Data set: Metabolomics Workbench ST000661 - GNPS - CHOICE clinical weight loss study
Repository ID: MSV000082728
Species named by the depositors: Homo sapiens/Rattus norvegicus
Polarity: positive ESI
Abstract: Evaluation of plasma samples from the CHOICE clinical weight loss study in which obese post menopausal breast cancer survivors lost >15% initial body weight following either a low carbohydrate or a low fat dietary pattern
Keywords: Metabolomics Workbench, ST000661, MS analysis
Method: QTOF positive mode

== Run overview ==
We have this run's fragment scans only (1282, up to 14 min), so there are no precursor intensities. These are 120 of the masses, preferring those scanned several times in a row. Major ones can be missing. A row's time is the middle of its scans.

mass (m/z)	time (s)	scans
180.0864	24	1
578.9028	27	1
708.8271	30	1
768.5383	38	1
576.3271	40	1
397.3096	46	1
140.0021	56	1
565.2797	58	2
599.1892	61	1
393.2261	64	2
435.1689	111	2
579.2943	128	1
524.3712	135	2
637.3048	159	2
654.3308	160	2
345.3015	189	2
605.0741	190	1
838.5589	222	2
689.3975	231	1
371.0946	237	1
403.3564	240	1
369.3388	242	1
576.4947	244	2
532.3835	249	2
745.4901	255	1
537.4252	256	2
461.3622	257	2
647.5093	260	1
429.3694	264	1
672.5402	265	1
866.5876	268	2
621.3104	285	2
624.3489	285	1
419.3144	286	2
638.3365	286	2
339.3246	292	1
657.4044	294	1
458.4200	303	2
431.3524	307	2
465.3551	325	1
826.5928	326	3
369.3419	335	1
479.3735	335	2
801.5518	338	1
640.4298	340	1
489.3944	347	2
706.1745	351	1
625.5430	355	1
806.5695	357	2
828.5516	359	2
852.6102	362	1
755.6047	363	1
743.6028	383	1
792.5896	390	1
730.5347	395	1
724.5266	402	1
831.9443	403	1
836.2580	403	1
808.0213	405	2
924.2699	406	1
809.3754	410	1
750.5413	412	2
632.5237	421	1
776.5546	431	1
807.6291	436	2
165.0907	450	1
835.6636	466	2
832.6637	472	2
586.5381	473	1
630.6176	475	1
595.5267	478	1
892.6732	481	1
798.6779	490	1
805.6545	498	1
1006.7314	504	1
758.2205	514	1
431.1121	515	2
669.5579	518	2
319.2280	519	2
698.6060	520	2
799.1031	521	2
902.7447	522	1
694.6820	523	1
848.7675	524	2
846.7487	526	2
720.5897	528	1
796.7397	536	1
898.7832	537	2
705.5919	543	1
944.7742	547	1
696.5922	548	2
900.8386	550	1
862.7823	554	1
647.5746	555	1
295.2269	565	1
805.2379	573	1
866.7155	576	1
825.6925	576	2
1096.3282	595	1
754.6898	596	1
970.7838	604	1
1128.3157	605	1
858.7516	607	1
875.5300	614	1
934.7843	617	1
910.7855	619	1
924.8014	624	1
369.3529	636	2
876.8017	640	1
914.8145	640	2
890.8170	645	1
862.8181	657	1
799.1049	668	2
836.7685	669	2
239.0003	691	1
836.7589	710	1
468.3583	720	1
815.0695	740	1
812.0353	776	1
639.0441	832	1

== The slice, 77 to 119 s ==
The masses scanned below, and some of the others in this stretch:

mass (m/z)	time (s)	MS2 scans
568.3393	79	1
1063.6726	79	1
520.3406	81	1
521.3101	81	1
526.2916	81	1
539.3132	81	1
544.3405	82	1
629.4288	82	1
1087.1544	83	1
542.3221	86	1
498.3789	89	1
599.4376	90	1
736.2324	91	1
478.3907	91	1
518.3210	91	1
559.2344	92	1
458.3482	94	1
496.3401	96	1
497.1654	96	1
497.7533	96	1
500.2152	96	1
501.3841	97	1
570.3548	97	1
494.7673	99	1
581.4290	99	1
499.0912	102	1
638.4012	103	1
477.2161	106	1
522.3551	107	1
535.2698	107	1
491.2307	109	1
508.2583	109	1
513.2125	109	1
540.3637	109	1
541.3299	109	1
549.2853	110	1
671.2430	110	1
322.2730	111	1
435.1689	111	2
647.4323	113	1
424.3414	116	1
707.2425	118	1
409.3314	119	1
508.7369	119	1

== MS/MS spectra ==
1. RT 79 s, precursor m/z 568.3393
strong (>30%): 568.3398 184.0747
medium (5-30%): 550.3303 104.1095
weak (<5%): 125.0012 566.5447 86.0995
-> C30H50NO7P, seen as [M+H]+: LPC 22:6.
Peak formulas, by exact mass: m/z 125.0012 C2H6O4P+; m/z 550.3303 C30H49NO6P+ (H2O lost); m/z 568.3398 C30H51NO7P+ precursor

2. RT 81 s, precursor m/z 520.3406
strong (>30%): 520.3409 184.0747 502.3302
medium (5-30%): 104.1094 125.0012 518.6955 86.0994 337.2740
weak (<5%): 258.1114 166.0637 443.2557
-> Ion formula C26H51NO7P+; adduct and structure open. Confidence 1.00.
Peak formulas, by exact mass: m/z 125.0012 C2H6O4P+; m/z 166.0637 C5H13NO3P+; m/z 337.2740 C21H37O3+; m/z 443.2557 C23H40O6P+; m/z 502.3302 C26H49NO6P+ (H2O lost); m/z 520.3409 C26H51NO7P+ precursor

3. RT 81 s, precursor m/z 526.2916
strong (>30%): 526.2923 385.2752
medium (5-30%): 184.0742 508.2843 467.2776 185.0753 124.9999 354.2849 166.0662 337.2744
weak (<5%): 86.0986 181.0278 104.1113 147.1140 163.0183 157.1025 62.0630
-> Tentative composition C27H45NO7P+. Confidence 0.87. Likely class: Glycerophospholipids.
Peak formulas, by exact mass: m/z 124.9999 C2H6O4P+; m/z 157.1025 C12H13+; m/z 166.0662 C12H8N+; m/z 184.0742 C5H15NO4P+; m/z 337.2744 C21H37O3+; m/z 385.2752 C25H37O3+; m/z 467.2776 C25H42NO5P+•; m/z 508.2843 C27H43NO6P+ (H2O lost); m/z 526.2923 C27H45NO7P+ precursor

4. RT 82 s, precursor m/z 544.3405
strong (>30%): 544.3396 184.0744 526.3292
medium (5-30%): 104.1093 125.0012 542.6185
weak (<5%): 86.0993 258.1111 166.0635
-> Ion formula C28H51NO7P+; adduct and structure open. Confidence 1.00.
Peak formulas, by exact mass: m/z 125.0012 C2H6O4P+; m/z 166.0635 C5H13NO3P+; m/z 184.0744 C5H15NO4P+; m/z 526.3292 C28H49NO6P+ (H2O lost); m/z 544.3396 C28H51NO7P+ precursor

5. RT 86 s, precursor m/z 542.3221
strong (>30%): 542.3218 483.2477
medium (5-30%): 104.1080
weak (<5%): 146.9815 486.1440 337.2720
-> Likely formula C26H50NO7P ([M+Na]+, ion C26H50NNaO7P+). Confidence 0.95.
Peak formulas, by exact mass: m/z 104.1080 C5H14NO+; m/z 146.9815 C2H5NaO4P+; m/z 483.2477 C23H41NaO7P+ (C3H9N lost); m/z 542.3218 C26H50NNaO7P+ precursor

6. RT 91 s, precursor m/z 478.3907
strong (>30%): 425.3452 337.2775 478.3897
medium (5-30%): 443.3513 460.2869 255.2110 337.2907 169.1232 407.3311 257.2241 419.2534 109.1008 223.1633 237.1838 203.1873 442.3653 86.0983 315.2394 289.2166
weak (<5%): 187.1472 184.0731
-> Tentative composition C29H52NO4+. Confidence 0.54.
Peak formulas, by exact mass: m/z 109.1008 C8H13+; m/z 169.1232 C10H17O2+; m/z 187.1472 C14H19+; m/z 237.1838 C15H25O2+; m/z 255.2110 C19H27+; m/z 289.2166 C19H29O2+; m/z 407.3311 C29H43O+; m/z 425.3452 C29H45O2+ (2 H2O + NH3 lost); m/z 443.3513 C29H47O3+ (H2O + NH3 lost); m/z 478.3897 C29H52NO4+ precursor

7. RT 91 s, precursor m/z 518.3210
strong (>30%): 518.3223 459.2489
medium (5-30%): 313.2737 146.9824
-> A weak lead: LPC 16:0, C24H50NO7P, [M+Na]+. Confidence 0.64.
Peak formulas, by exact mass: m/z 146.9824 C2H5NaO4P+; m/z 313.2737 C19H37O3+; m/z 459.2489 C21H41NaO7P+ (C3H9N lost); m/z 518.3223 C24H50NNaO7P+ precursor

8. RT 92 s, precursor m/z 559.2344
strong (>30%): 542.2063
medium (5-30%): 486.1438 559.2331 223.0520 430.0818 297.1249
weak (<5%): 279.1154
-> Tentative formulas, best first: C34H31N4O4+ 0.17.

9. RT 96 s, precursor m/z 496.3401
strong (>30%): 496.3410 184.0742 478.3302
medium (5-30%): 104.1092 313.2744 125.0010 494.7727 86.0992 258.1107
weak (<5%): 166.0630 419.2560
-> Elutes with scan 7, and the two masses fit one molecule, C24H50NO7P, as [M+Na]+ there and [M+H]+ here. Lipid LPC 16:0 (C24H50NO7P, [M+H]+), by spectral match. Branching and the place of the chain on the backbone are not determined.
Peak formulas, by exact mass: m/z 125.0010 C2H6O4P+; m/z 166.0630 C5H13NO3P+; m/z 184.0742 C5H15NO4P+; m/z 258.1107 C8H21NO6P+; m/z 313.2744 C19H37O3+; m/z 419.2560 C21H40O6P+; m/z 478.3302 C24H49NO6P+ (H2O lost); m/z 496.3410 C24H51NO7P+ precursor

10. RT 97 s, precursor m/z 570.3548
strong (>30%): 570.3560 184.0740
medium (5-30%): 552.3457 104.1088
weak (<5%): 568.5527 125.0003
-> Probably LPC 22:5, C30H52NO7P, as [M+H]+. Confidence 0.89.
Peak formulas, by exact mass: m/z 125.0003 C2H6O4P+; m/z 184.0740 C5H15NO4P+; m/z 552.3457 C30H51NO6P+ (H2O lost); m/z 570.3560 C30H53NO7P+ precursor

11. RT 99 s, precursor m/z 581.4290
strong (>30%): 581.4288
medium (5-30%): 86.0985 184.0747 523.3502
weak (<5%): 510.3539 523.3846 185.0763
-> Tentative composition C29H62N2O7P+. Confidence 0.52.
Peak formulas, by exact mass: m/z 184.0747 C5H15NO4P+; m/z 510.3539 C25H53NO7P+ (C4H9N lost); m/z 523.3502 C25H52N2O7P+ (C4H10 lost); m/z 523.3846 C26H56N2O6P+ (C3H6O lost); m/z 581.4288 C29H62N2O7P+ precursor
Possible structures for C29H62N2O7P [M]+ (probability): 0.07 CCCCCCCCCCCCCCCCCCNC(=O)OCC(COP(=O)(OC)OCC[N+](C)(C)C)OC (in silico); 0.03 CCCCCCCCCCCCCCCCCCOCC(COP(=O)(OC)OCC[N+](C)(C)C)OC(=O)NC (in silico); 0.90 something else

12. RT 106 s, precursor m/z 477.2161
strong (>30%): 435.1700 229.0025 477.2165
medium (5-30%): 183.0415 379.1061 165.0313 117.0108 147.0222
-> Tentative composition C22H39O7P2+. Confidence 0.74.
Peak formulas, by exact mass: m/z 165.0313 C5H10O4P+; m/z 229.0025 C5H11O6P2+; m/z 379.1061 C15H25O7P2+ (C7H14 lost); m/z 435.1700 C19H33O7P2+ (C3H6 lost); m/z 477.2165 C22H39O7P2+ precursor

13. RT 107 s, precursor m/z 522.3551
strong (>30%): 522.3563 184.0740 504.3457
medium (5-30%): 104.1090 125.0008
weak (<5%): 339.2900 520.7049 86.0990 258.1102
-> Ion formula C26H53NO7P+; adduct and structure open. Confidence 1.00.
Peak formulas, by exact mass: m/z 125.0008 C2H6O4P+; m/z 184.0740 C5H15NO4P+; m/z 258.1102 C8H21NO6P+; m/z 339.2900 C21H39O3+; m/z 504.3457 C26H51NO6P+ (H2O lost); m/z 522.3563 C26H53NO7P+ precursor

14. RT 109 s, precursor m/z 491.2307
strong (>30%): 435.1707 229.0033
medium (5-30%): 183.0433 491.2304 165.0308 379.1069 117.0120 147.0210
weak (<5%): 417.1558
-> Tentative composition C23H41O7P2+. Confidence 0.59.
Peak formulas, by exact mass: m/z 147.0210 C5H8O3P+; m/z 165.0308 C5H10O4P+; m/z 229.0033 C5H11O6P2+; m/z 379.1069 C15H25O7P2+; m/z 435.1707 C19H33O7P2+ (C4H8 lost); m/z 491.2304 C23H41O7P2+ precursor

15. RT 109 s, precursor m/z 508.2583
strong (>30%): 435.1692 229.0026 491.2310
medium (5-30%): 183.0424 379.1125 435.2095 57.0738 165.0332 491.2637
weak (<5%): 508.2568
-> Tentative composition C23H44NO7P2+. Confidence 0.57.
Peak formulas, by exact mass: m/z 229.0026 C5H11O6P2+; m/z 435.1692 C19H33O7P2+ (C4H11N lost); m/z 491.2310 C23H41O7P2+ (NH3 lost); m/z 508.2568 C23H44NO7P2+ precursor

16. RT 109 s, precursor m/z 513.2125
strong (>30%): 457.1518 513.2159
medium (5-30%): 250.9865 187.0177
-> [M+H]+ of C28H32O9; best candidate, uncertain: COc1c(O)cc2oc(-c3cc(CCC(C)COC=O)c4c(c3)CCC(C)(C)O4)c(OC)c(=O)c2c1O. Confidence 0.52.
Peak formulas, by exact mass: m/z 457.1518 C24H25O9+ (C4H8 lost); m/z 513.2159 C28H33O9+ precursor
Possible structures for C28H32O9 [M+H]+ (probability): 0.52 COc1c(O)cc2oc(-c3cc(CCC(C)COC=O)c4c(c3)CCC(C)(C)O4)c(OC)c(=O)c2c1O; 0.48 something else

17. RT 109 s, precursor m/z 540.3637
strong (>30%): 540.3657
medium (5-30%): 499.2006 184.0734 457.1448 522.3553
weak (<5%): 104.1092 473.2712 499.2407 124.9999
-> Ion formula C26H55NO8P+; adduct and structure open. A better scan would help confirm this.

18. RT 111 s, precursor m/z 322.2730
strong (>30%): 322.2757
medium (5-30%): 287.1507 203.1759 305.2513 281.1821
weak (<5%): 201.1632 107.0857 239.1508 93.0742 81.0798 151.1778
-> Ion formula C20H36NO2+; adduct and structure open.

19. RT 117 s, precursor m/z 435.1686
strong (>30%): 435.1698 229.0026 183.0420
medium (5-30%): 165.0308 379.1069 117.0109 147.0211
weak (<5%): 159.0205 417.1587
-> Likely formula C19H32O7P2 ([M+H]+, ion C19H33O7P2+). Confidence 0.81.
Peak formulas, by exact mass: m/z 147.0211 C5H8O3P+; m/z 159.0205 C6H8O3P+; m/z 165.0308 C5H10O4P+; m/z 229.0026 C5H11O6P2+; m/z 379.1069 C15H25O7P2+ (C4H8 lost); m/z 417.1587 C19H31O6P2+ (H2O lost); m/z 435.1698 C19H33O7P2+ precursor
Possible structures for C19H32O7P2 [M+H]+ (probability): 0.18 CC(C)(C)c1ccc(OP2OCC(CO)(COP(O)O)CO2)c(C(C)(C)C)c1 (in silico); 0.82 something else

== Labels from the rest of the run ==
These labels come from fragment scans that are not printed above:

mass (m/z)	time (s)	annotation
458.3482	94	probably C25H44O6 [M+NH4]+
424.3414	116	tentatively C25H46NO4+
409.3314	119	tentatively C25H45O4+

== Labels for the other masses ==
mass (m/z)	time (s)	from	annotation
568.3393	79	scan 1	putatively LPC 22:6, C30H50NO7P [M+H]+
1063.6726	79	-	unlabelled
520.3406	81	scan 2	C26H51NO7P+
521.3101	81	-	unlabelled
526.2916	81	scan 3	tentatively C27H45NO7P+
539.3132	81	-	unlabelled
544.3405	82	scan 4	C28H51NO7P+
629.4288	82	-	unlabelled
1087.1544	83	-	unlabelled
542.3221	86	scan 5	probably C26H50NO7P [M+Na]+
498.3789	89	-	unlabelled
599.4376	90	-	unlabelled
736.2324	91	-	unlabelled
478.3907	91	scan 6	tentatively C29H52NO4+
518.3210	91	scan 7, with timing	probably [M+Na]+ of the molecule that gives 496.3401 (putatively LPC 16:0)
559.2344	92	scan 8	unlabelled
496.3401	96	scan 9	putatively LPC 16:0, C24H50NO7P [M+H]+
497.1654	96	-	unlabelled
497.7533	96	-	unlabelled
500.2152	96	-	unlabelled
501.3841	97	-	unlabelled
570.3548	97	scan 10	likely LPC 22:5, C30H52NO7P [M+H]+
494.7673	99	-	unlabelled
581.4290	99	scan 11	tentatively C29H62N2O7P+
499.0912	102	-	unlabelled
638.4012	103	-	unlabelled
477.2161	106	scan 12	tentatively C22H39O7P2+
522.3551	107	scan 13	C26H53NO7P+
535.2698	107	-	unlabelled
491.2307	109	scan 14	tentatively C23H41O7P2+
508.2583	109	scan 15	tentatively C23H44NO7P2+
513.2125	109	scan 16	tentatively COc1c(O)cc2oc(-c3cc(CCC(C)COC=O)c4c(c3)CCC(C)(C)O4)c(OC)c(=O)c2c1O, C28H32O9 [M+H]+
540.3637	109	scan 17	probably C26H55NO8P+
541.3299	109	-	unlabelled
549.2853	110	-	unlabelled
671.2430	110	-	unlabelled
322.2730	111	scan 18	probably C20H36NO2+
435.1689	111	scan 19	probably C19H32O7P2 [M+H]+
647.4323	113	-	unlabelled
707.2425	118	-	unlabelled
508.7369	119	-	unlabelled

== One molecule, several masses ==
- At 96 s, 2 masses probably come from one molecule, putatively LPC 16:0 (C24H50NO7P): 496.3401 [M+H]+ and 518.3210 [M+Na]+.